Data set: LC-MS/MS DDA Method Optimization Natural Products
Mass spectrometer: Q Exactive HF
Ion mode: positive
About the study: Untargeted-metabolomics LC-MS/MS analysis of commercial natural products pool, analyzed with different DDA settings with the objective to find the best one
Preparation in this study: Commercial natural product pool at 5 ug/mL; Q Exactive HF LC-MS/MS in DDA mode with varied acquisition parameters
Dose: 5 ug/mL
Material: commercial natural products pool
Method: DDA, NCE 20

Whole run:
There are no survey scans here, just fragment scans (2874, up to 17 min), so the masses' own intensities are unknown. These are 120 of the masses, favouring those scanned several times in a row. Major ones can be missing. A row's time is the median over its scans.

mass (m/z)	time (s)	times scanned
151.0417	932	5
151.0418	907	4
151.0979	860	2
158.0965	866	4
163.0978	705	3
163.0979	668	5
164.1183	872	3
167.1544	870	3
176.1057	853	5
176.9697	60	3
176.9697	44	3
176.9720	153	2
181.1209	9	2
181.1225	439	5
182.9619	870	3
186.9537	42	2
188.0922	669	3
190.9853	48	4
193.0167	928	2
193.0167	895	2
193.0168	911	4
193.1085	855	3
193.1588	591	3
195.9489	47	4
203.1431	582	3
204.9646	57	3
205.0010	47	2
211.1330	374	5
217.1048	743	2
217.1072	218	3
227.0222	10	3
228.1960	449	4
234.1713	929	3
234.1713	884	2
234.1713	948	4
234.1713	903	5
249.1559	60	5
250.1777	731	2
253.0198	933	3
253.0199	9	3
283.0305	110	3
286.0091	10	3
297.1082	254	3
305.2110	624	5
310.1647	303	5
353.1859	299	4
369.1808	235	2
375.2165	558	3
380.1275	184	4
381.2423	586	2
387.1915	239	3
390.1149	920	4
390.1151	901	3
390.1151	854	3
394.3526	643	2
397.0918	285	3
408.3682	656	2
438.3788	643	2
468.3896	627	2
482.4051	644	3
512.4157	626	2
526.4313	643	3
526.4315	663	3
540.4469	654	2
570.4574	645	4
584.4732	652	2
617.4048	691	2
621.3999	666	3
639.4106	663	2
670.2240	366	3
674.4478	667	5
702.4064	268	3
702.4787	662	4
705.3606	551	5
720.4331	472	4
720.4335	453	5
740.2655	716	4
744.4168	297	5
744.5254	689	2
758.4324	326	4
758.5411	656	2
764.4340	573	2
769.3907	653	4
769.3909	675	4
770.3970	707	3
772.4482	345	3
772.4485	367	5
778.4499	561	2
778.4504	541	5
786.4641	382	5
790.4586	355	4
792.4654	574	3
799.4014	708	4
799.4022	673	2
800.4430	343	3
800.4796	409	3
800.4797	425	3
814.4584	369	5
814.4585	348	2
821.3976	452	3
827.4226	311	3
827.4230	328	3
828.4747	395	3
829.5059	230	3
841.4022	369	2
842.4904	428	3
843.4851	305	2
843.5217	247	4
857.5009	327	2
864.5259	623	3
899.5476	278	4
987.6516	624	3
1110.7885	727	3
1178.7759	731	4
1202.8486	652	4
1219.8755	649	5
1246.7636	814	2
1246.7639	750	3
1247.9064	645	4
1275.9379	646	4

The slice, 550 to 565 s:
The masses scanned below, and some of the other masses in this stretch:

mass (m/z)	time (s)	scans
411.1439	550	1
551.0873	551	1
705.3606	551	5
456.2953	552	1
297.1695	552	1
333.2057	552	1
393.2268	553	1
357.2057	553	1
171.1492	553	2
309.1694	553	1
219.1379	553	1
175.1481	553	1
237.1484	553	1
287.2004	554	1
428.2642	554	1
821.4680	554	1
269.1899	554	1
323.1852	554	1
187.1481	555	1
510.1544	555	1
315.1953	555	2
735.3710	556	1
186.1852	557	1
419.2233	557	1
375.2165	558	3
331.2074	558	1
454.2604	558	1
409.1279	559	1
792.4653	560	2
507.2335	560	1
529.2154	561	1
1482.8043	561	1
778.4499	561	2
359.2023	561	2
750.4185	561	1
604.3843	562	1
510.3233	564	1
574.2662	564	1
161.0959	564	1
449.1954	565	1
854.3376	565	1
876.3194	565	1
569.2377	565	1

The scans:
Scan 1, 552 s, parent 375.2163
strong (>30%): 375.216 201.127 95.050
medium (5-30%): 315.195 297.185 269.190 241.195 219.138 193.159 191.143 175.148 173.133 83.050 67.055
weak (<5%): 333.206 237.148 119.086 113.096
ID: Composition C22H31O5+; not identified further. Confidence 1.00. Likely class: Prenol lipids.
Fragment ions: 67.055: C5H7+; 83.050: C5H7O+; 95.050: C6H7O+; 173.133: C13H17+; 175.148: C13H19+; 191.143: C13H19O+ loss of C9H12O4; 193.159: C13H21O+ loss of C9H10O4; 201.127: C14H17O+ loss of C8H14O4; 219.138: C14H19O2+ loss of C8H12O3; 241.195: C18H25+ loss of C4H6O5; 269.190: C19H25O+ loss of C3H6O4; 297.185: C20H25O2+ loss of C2H6O3; 315.195: C20H27O3+ loss of C2H4O2; 333.206: C20H29O4+ loss of C2H2O; 375.216: C22H31O5+ precursor

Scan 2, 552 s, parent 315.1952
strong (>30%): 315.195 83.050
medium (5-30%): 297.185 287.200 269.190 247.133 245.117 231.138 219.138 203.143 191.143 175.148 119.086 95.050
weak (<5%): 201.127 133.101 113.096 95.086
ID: Composition C20H27O3+; not identified further. Confidence 1.00.
Fragment ions: 83.050: C5H7O+; 95.050: C6H7O+; 95.086: C7H11+; 113.096: C7H13O+; 119.086: C9H11+ loss of C11H16O3; 133.101: C10H13+ loss of C10H14O3; 175.148: C13H19+ loss of C7H8O3; 191.143: C13H19O+ loss of C7H8O2; 201.127: C14H17O+ loss of C6H10O2; 203.143: C14H19O+ loss of C6H8O2; 219.138: C14H19O2+ loss of C6H8O; 231.138: C15H19O2+ loss of C5H8O; 245.117: C15H17O3+ loss of C5H10; 247.133: C15H19O3+ loss of C5H8; 269.190: C19H25O+ loss of CH2O2; 287.200: C19H27O2+ loss of CO; 297.185: C20H25O2+ loss of H2O; 315.195: C20H27O3+ precursor

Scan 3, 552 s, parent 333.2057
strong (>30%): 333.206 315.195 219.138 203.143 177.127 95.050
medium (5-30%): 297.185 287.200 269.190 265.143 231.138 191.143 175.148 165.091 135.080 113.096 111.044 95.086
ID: Composition C20H29O4+; not identified further. Confidence 0.99.
Fragment ions: 95.050: C6H7O+; 95.086: C7H11+; 111.044: C6H7O2+; 113.096: C7H13O+; 135.080: C9H11O+ loss of C11H18O3; 165.091: C10H13O2+ loss of C10H16O2; 175.148: C13H19+ loss of C7H10O4; 177.127: C12H17O+ loss of C8H12O3; 191.143: C13H19O+ loss of C7H10O3; 203.143: C14H19O+ loss of C6H10O3; 219.138: C14H19O2+ loss of C6H10O2; 231.138: C15H19O2+ loss of C5H10O2; 265.143: C15H21O4+ loss of C5H8; 269.190: C19H25O+ loss of CH2O2 + H2O; 287.200: C19H27O2+ loss of CH2O2; 297.185: C20H25O2+ loss of 2 H2O; 315.195: C20H27O3+ loss of H2O; 333.206: C20H29O4+ precursor

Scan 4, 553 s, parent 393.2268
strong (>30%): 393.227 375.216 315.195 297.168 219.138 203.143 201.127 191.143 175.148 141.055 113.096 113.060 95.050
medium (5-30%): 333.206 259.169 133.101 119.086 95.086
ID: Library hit: Forskolin; C22H34O7; [M+H-H2O]+; C=CC1(C)CC(=O)C2(O)C(C)(O1)C(OC(C)=O)C(O)C1C(C)(C)CCC(O)C12C. Isomers are not excluded.
Fragment ions: 95.050: C6H7O+; 95.086: C7H11+; 113.060: C6H9O2+; 113.096: C7H13O+; 119.086: C9H11+; 133.101: C10H13+; 141.055: C7H9O3+; 175.148: C13H19+; 191.143: C13H19O+; 201.127: C14H17O+ loss of C8H16O5; 203.143: C14H19O+ loss of C8H14O5; 219.138: C14H19O2+ loss of C8H14O4; 259.169: C17H23O2+ loss of C5H10O4; 315.195: C20H27O3+ loss of C2H6O3; 333.206: C20H29O4+ loss of C2H4O2; 375.216: C22H31O5+ loss of H2O; 393.227: C22H33O6+ precursor

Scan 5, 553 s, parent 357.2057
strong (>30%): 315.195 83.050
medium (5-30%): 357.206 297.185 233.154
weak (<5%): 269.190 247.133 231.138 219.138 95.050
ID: Composition C22H29O4+; not identified further. Confidence 1.00.
Fragment ions: 83.050: C5H7O+; 95.050: C6H7O+; 233.154: C15H21O2+ loss of C7H8O2; 297.185: C20H25O2+ loss of C2H4O2; 315.195: C20H27O3+ loss of C2H2O; 357.206: C22H29O4+ precursor

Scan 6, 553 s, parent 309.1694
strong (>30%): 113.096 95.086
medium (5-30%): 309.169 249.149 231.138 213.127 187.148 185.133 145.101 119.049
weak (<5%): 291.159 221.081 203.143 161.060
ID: Likely formula C17H24O5 ([M+H]+, ion C17H25O5+). Confidence 0.76.
Fragment ions: 95.086: C7H11+; 113.096: C7H13O+ loss of C10H12O4; 119.049: C8H7O+ loss of C9H18O4; 145.101: C11H13+ loss of C6H12O5; 161.060: C10H9O2+ loss of C7H16O3; 185.133: C14H17+ loss of C3H8O5; 187.148: C14H19+ loss of C3H6O5; 203.143: C14H19O+ loss of C3H6O4; 213.127: C15H17O+; 231.138: C15H19O2+ loss of C2H6O3; 249.149: C15H21O3+ loss of C2H4O2; 309.169: C17H25O5+ precursor

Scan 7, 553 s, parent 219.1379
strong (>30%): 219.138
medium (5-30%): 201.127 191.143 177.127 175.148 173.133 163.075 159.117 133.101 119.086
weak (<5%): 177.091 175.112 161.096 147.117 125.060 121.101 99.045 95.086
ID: Composition C14H19O2+; not identified further. Confidence 1.00.
Fragment ions: 95.086: C7H11+ loss of C7H8O2; 99.045: C5H7O2+ loss of C9H12; 119.086: C9H11+ loss of C5H8O2; 121.101: C9H13+ loss of C5H6O2; 125.060: C7H9O2+ loss of C7H10; 133.101: C10H13+ loss of C4H6O2; 147.117: C11H15+ loss of C3H4O2; 159.117: C12H15+ loss of C2H4O2; 161.096: C11H13O+ loss of C3H6O; 163.075: C10H11O2+ loss of C4H8; 173.133: C13H17+ loss of CH2O2; 175.112: C12H15O+ loss of C2H4O; 175.148: C13H19+ loss of CO2; 177.091: C11H13O2+ loss of C3H6; 177.127: C12H17O+ loss of C2H2O; 191.143: C13H19O+ loss of CO; 201.127: C14H17O+ loss of H2O; 219.138: C14H19O2+ precursor

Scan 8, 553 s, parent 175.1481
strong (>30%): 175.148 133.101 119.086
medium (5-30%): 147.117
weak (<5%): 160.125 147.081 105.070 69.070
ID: Composition C13H19+; not identified further. Confidence 1.00.
Fragment ions: 69.070: C5H9+ loss of C8H10; 105.070: C8H9+ loss of C5H10; 119.086: C9H11+ loss of C4H8; 133.101: C10H13+ loss of C3H6; 147.117: C11H15+ loss of C2H4; 175.148: C13H19+ precursor

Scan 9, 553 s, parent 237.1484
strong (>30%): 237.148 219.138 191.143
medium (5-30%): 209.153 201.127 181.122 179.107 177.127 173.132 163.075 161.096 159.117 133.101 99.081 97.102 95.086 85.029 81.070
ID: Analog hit: Terrecyclic Acid | C=C1C(=O)CC2C3CCC(C(=O)O)C12CC3(C)C | [M+H]+ | delta -12.0000 | -C. (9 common, 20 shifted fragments) Formula C14H20O3, [M+H]+. The link is tentative.
Fragment ions: 81.070: C6H9+ loss of C8H12O3; 95.086: C7H11+ loss of C7H10O3; 133.101: C10H13+ loss of C4H8O3; 159.117: C12H15+ loss of C2H6O3; 161.096: C11H13O+ loss of C3H8O2; 163.075: C10H11O2+ loss of C4H10O; 173.132: C13H17+ loss of CH2O2 + H2O; 177.127: C12H17O+ loss of C2H4O2; 191.143: C13H19O+ loss of CH2O2; 201.127: C14H17O+ loss of 2 H2O; 209.153: C13H21O2+ loss of CO; 219.138: C14H19O2+ loss of H2O; 237.148: C14H21O3+ precursor

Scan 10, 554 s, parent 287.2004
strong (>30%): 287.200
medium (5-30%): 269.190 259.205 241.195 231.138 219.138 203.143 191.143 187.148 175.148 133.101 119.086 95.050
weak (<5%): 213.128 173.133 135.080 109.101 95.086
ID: Composition C19H27O2+; not identified further. Confidence 1.00.
Fragment ions: 95.050: C6H7O+ loss of C13H20O; 95.086: C7H11+ loss of C12H16O2; 109.101: C8H13+ loss of C11H14O2; 119.086: C9H11+ loss of C10H16O2; 133.101: C10H13+ loss of C9H14O2; 135.080: C9H11O+ loss of C10H16O; 173.133: C13H17+ loss of C6H10O2; 175.148: C13H19+ loss of C6H8O2; 187.148: C14H19+ loss of C5H8O2; 191.143: C13H19O+ loss of C6H8O; 203.143: C14H19O+ loss of C5H8O; 213.128: C15H17O+ loss of C4H10O; 219.138: C14H19O2+ loss of C5H8; 231.138: C15H19O2+ loss of C4H8; 241.195: C18H25+ loss of CH2O2; 259.205: C18H27O+ loss of CO; 269.190: C19H25O+ loss of H2O; 287.200: C19H27O2+ precursor

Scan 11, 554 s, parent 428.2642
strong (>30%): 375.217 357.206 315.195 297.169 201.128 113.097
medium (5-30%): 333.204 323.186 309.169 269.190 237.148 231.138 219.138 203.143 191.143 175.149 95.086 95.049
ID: Comes out with scan 4, and together they fit one molecule, C22H34O7, as [M+H-H2O]+ there and [M+NH4]+ here. [M+NH4]+ of C22H34O7; a weak lead is Forskolin, C=CC1(C)CC(=O)C2(O)C(C)(O1)C(OC(C)=O)C(O)C1C(C)(C)CCC(O)C12C or something close to it. Confidence 0.69.
Fragment ions: 95.049: C6H7O+; 95.086: C7H11+; 113.097: C7H13O+; 175.149: C13H19+; 191.143: C13H19O+; 201.128: C14H17O+; 203.143: C14H19O+; 219.138: C14H19O2+; 231.138: C15H19O2+; 237.148: C14H21O3+ loss of C8H17NO4; 269.190: C19H25O+; 315.195: C20H27O3+; 323.186: C18H27O5+ loss of C4H11NO2; 357.206: C22H29O4+; 375.217: C22H31O5+ loss of 2 H2O + NH3
Chance of each structure for C22H34O7 [M+NH4]+: 0.18 Forskolin, C=CC1(C)CC(=O)C2(O)C(C)(O1)C(OC(C)=O)C(O)C1C(C)(C)CCC(O)C12C; 0.05 Isoforskolin, C=CC1(C)CC(=O)C2(O)C(C)(O1)C(O)C(OC(C)=O)C1C(C)(C)CCC(O)C12C; 0.03 C=CC1(C)CC(=O)C2(O)C3(C)C(O)CCC(C)(C)C3C(O)C(O)(C(C)=O)C2(C)O1; 0.74 none of these

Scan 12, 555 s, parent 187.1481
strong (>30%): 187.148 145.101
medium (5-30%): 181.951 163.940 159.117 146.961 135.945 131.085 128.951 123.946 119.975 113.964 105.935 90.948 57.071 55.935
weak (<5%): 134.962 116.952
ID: Best ion formula, uncertain: C14H19+. This scan alone may not settle the call.

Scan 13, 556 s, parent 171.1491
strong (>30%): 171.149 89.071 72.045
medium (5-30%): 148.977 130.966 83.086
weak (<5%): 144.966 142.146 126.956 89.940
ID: Likely formula C9H18N2O ([M+H]+, ion C9H19N2O+). Confidence 0.95.
Fragment ions: 72.045: C3H6NO+ loss of C6H13N; 83.086: C6H11+ loss of C3H8N2O; 89.071: C3H9N2O+ loss of C6H10; 171.149: C9H19N2O+ precursor
Chance of each structure for C9H18N2O [M+H]+: 0.28 3-Cyclohexyl-1,1-dimethylurea, CN(C)C(=O)NC1CCCCC1; 0.72 none of these

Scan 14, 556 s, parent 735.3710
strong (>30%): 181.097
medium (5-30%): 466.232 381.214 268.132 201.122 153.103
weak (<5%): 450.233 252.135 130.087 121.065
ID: Likely formula C38H50N6O9 ([M+H]+, ion C38H51N6O9+). Confidence 0.75. Likely class: Peptidomimetics.
Fragment ions: 130.087: C6H12NO2+; 153.103: C8H13N2O+; 181.097: C9H13N2O2+; 381.214: C18H29N4O5+

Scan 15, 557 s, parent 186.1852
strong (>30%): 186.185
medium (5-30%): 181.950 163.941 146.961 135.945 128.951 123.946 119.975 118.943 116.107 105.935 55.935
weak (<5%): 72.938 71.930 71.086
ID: Likely formula C11H23NO ([M+H]+, ion C11H24NO+).

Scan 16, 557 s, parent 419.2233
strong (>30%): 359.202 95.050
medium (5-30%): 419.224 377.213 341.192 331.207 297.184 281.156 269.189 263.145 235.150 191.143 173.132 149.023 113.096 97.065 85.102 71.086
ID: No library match. No formula scored well. Mass differences fit C2H2O to 377.213, C2H4O2 to 359.202. Low-mass fragments fit 173.132 C13H17+, 113.096 C7H13O+, 97.065 C6H9O+, 95.050 C6H7O+, 85.102 C6H13+, 71.086 C5H11+.

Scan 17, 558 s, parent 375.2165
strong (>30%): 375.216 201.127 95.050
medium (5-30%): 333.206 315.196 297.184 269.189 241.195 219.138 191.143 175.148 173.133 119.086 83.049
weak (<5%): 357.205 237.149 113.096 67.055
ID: Composition C22H31O5+; not identified further. Confidence 1.00.
Fragment ions: 67.055: C5H7+; 83.049: C5H7O+; 95.050: C6H7O+; 119.086: C9H11+; 173.133: C13H17+; 175.148: C13H19+; 191.143: C13H19O+ loss of C9H12O4; 201.127: C14H17O+ loss of C8H14O4; 219.138: C14H19O2+ loss of C8H12O3; 241.195: C18H25+ loss of C4H6O5; 269.189: C19H25O+ loss of C3H6O4; 297.184: C20H25O2+ loss of C2H6O3; 315.196: C20H27O3+ loss of C2H4O2; 333.206: C20H29O4+ loss of C2H2O; 375.216: C22H31O5+ precursor

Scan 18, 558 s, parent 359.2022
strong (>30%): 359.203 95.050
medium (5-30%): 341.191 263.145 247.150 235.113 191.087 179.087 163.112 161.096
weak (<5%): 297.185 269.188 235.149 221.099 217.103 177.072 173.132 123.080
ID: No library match. No formula scored well. Mass differences fit H2O to 341.191. Low-mass fragments fit 163.112 C11H15O+, 123.080 C8H11O+, 95.050 C6H7O+.

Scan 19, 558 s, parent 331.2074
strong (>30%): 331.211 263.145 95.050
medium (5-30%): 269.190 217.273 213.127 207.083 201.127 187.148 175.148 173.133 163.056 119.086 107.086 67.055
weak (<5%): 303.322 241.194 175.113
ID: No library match. No formula scored well. Mass differences fit C5H8 to 263.145. Low-mass fragments fit 173.133 C13H17+, 119.086 C9H11+, 107.086 C8H11+, 95.050 C6H7O+.

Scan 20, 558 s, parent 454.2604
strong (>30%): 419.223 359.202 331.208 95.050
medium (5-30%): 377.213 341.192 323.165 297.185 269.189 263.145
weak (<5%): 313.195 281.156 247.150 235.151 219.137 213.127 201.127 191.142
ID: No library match. No formula scored well. Mass differences fit H2O + NH3 to 419.223. Low-mass fragments fit 95.050 C6H7O+.

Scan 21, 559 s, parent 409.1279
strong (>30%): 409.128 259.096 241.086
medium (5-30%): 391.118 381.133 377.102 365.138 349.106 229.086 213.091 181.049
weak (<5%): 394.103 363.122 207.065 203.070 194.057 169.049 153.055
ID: Likely formula C23H20O7 ([M+H]+, ion C23H21O7+). Confidence 0.94.
Fragment ions: 153.055: C8H9O3+; 169.049: C8H9O4+; 181.049: C9H9O4+; 203.070: C12H11O3+; 207.065: C11H11O4+; 213.091: C14H13O2+ loss of C9H8O5; 229.086: C14H13O3+ loss of C9H8O4; 241.086: C15H13O3+ loss of C8H8O4; 259.096: C15H15O4+ loss of C8H6O3; 363.122: C22H19O5+ loss of CH2O2; 365.138: C22H21O5+ loss of CO2; 377.102: C22H17O6+ loss of CH4O; 381.133: C22H21O6+ loss of CO; 391.118: C23H19O6+ loss of H2O; 409.128: C23H21O7+ precursor
Chance of each structure for C23H20O7 [M+H]+: 0.08 COc1cc2c(cc1OC)Oc1c(oc3c4c(ccc3c1=O)OC(C)(C)C=C4)CO2; 0.03 C=C(C)C1Cc2c(ccc3c(=O)c4c(oc23)COc2cc(OC)c(OC)cc2O4)O1; 0.03 COC1=CC(=O)C2(C=C1OC)OCC1Oc3c(ccc4c3C#CC(C)(C)O4)C(=O)C12 (in silico); 0.86 none of these

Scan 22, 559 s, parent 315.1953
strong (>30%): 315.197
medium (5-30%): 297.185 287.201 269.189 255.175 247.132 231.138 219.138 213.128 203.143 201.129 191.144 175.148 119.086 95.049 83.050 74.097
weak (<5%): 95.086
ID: Composition C20H27O3+; not identified further. Confidence 1.00.
Fragment ions: 83.050: C5H7O+; 95.049: C6H7O+; 95.086: C7H11+; 119.086: C9H11+ loss of C11H16O3; 175.148: C13H19+ loss of C7H8O3; 191.144: C13H19O+ loss of C7H8O2; 203.143: C14H19O+ loss of C6H8O2; 213.128: C15H17O+ loss of C5H10O2; 219.138: C14H19O2+ loss of C6H8O; 231.138: C15H19O2+ loss of C5H8O; 255.175: C18H23O+ loss of C2H4O2; 287.201: C19H27O2+ loss of CO; 297.185: C20H25O2+ loss of H2O; 315.197: C20H27O3+ precursor
Chance of each structure for C20H30O5 [M+H-2H2O]+: 0.13 C=CC1(C)CC(=O)C2(O)C(C)(O1)C(O)C=C1C(C)(C)CCC(O)C12C; 0.87 none of these

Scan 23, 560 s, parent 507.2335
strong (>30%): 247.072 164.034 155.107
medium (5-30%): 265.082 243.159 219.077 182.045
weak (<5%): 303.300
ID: Likely formula C25H34N2O9 ([M+H]+, ion C25H35N2O9+). Confidence 0.91.
Fragment ions: 155.107: C9H15O2+; 164.034: C8H6NO3+; 182.045: C8H8NO4+; 219.077: C11H11N2O3+; 243.159: C13H23O4+; 247.072: C12H11N2O4+; 265.082: C12H13N2O5+
Chance of each structure for C25H34N2O9 [M+H]+: 0.12 Antimycin A4a, CCCCC1C(=O)OC(C)C(NC(=O)c2cccc(NC=O)c2O)C(=O)OC(C)C1OC(=O)C(C)C; 0.11 Antimycin A4, CCCCC1C(=O)OC(C)C(NC(=O)c2cccc(NC=O)c2O)C(=O)OC(C)C1OC(=O)CCC; 0.77 none of these

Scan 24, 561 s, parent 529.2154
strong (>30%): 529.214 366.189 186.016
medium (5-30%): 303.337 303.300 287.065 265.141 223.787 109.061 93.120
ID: Appears at about the same time as scan 23, and the two masses fit one molecule, C25H34N2O9, as [M+H]+ there and [M+Na]+ here. [M+Na]+ of C25H34N2O9; a weak lead is Antimycin A4a, CCCCC1C(=O)OC(C)C(NC(=O)c2cccc(NC=O)c2O)C(=O)OC(C)C1OC(=O)C(C)C or something close to it. Confidence 0.52. Likely class: Benzene and substituted derivatives.
Fragment ions: 109.061: C2H9N2O3+; 186.016: C8H5NNaO3+; 265.141: C13H22NaO4+; 287.065: C12H12N2NaO5+; 366.189: C17H29NNaO6+ loss of C8H5NO3; 529.214: C25H34N2NaO9+ precursor
Chance of each structure for C25H34N2O9 [M+Na]+: 0.18 Antimycin A4a, CCCCC1C(=O)OC(C)C(NC(=O)c2cccc(NC=O)c2O)C(=O)OC(C)C1OC(=O)C(C)C; 0.18 Antimycin A4, CCCCC1C(=O)OC(C)C(NC(=O)c2cccc(NC=O)c2O)C(=O)OC(C)C1OC(=O)CCC; 0.03 CCCCC1C(=O)OC(C)C(NC(=O)c2cccc(NC=O)c2O)C(=O)OCC1OC(=O)CC(C)C; 0.61 none of these

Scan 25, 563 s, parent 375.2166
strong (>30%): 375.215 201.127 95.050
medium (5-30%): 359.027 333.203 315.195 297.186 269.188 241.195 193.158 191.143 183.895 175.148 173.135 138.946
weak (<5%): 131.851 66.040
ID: Composition C22H31O5+; not identified further. Confidence 1.00.
Fragment ions: 95.050: C6H7O+; 175.148: C13H19+; 191.143: C13H19O+ loss of C9H12O4; 193.158: C13H21O+ loss of C9H10O4; 201.127: C14H17O+ loss of C8H14O4; 241.195: C18H25+ loss of C4H6O5; 297.186: C20H25O2+ loss of C2H6O3; 315.195: C20H27O3+ loss of C2H4O2; 375.215: C22H31O5+ precursor

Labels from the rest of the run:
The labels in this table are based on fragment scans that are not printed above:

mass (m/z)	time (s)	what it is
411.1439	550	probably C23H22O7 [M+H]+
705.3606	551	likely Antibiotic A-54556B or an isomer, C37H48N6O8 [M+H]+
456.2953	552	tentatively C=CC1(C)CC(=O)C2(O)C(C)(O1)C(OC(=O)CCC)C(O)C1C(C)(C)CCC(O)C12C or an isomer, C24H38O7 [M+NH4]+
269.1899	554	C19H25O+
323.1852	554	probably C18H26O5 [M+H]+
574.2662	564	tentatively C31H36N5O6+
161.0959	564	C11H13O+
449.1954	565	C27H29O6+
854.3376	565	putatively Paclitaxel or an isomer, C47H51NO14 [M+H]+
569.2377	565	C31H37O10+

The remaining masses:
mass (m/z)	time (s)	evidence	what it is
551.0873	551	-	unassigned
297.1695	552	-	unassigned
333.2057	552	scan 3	C20H29O4+
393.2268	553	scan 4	putatively Forskolin, C22H34O7 [M+H-H2O]+
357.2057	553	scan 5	C22H29O4+
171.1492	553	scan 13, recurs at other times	probably C9H18N2O [M+H]+ (perhaps background, or a peak's tail)
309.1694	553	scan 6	probably C17H24O5 [M+H]+
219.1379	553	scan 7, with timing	probably [M+H-H2O]+ of the molecule that gives 237.1484 (C14H20O3)
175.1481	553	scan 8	C13H19+
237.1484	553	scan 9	probably C14H20O3 [M+H]+
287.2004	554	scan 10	C19H27O2+
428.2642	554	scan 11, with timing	probably [M+NH4]+ of the molecule that gives 393.2268 (putatively Forskolin)
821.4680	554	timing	probably [2M+H]+ of the molecule that gives 393.2268 (putatively Forskolin)
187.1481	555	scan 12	tentatively C14H19+
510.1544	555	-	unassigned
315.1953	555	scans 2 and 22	C20H27O3+
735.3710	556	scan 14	probably C38H50N6O9 [M+H]+
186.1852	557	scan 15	probably C11H23NO [M+H]+
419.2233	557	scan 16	unassigned
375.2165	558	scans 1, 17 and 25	C22H31O5+
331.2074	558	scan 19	unassigned
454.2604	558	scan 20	unassigned
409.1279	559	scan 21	probably C23H20O7 [M+H]+
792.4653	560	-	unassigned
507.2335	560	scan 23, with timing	probably [M+H]+ of the molecule that gives 529.2154 (tentatively Antimycin A4a or an isomer)
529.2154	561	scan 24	tentatively Antimycin A4a or an isomer, C25H34N2O9 [M+Na]+
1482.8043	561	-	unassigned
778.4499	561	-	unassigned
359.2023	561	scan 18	unassigned
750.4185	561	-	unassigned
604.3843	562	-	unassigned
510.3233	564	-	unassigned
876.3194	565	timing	probably [M+Na]+ of the molecule that gives 854.3376 (putatively Paclitaxel or an isomer)

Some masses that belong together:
- At 553 s, 3 masses probably come from one molecule, putatively Forskolin (C22H34O7): 393.2268 [M+H-H2O]+, 428.2642 [M+NH4]+ and 821.4680 [2M+H]+.
- At 553 s, 2 masses probably come from one molecule, C14H20O3: 237.1484 [M+H]+ and 219.1379 [M+H-H2O]+.
- At 561 s, 2 masses probably come from one molecule, tentatively Antimycin A4a or an isomer (C25H34N2O9): 529.2154 [M+Na]+ and 507.2335 [M+H]+.
- At 565 s, 2 masses probably come from one molecule, putatively Paclitaxel or an isomer (C47H51NO14): 854.3376 [M+H]+ and 876.3194 [M+Na]+.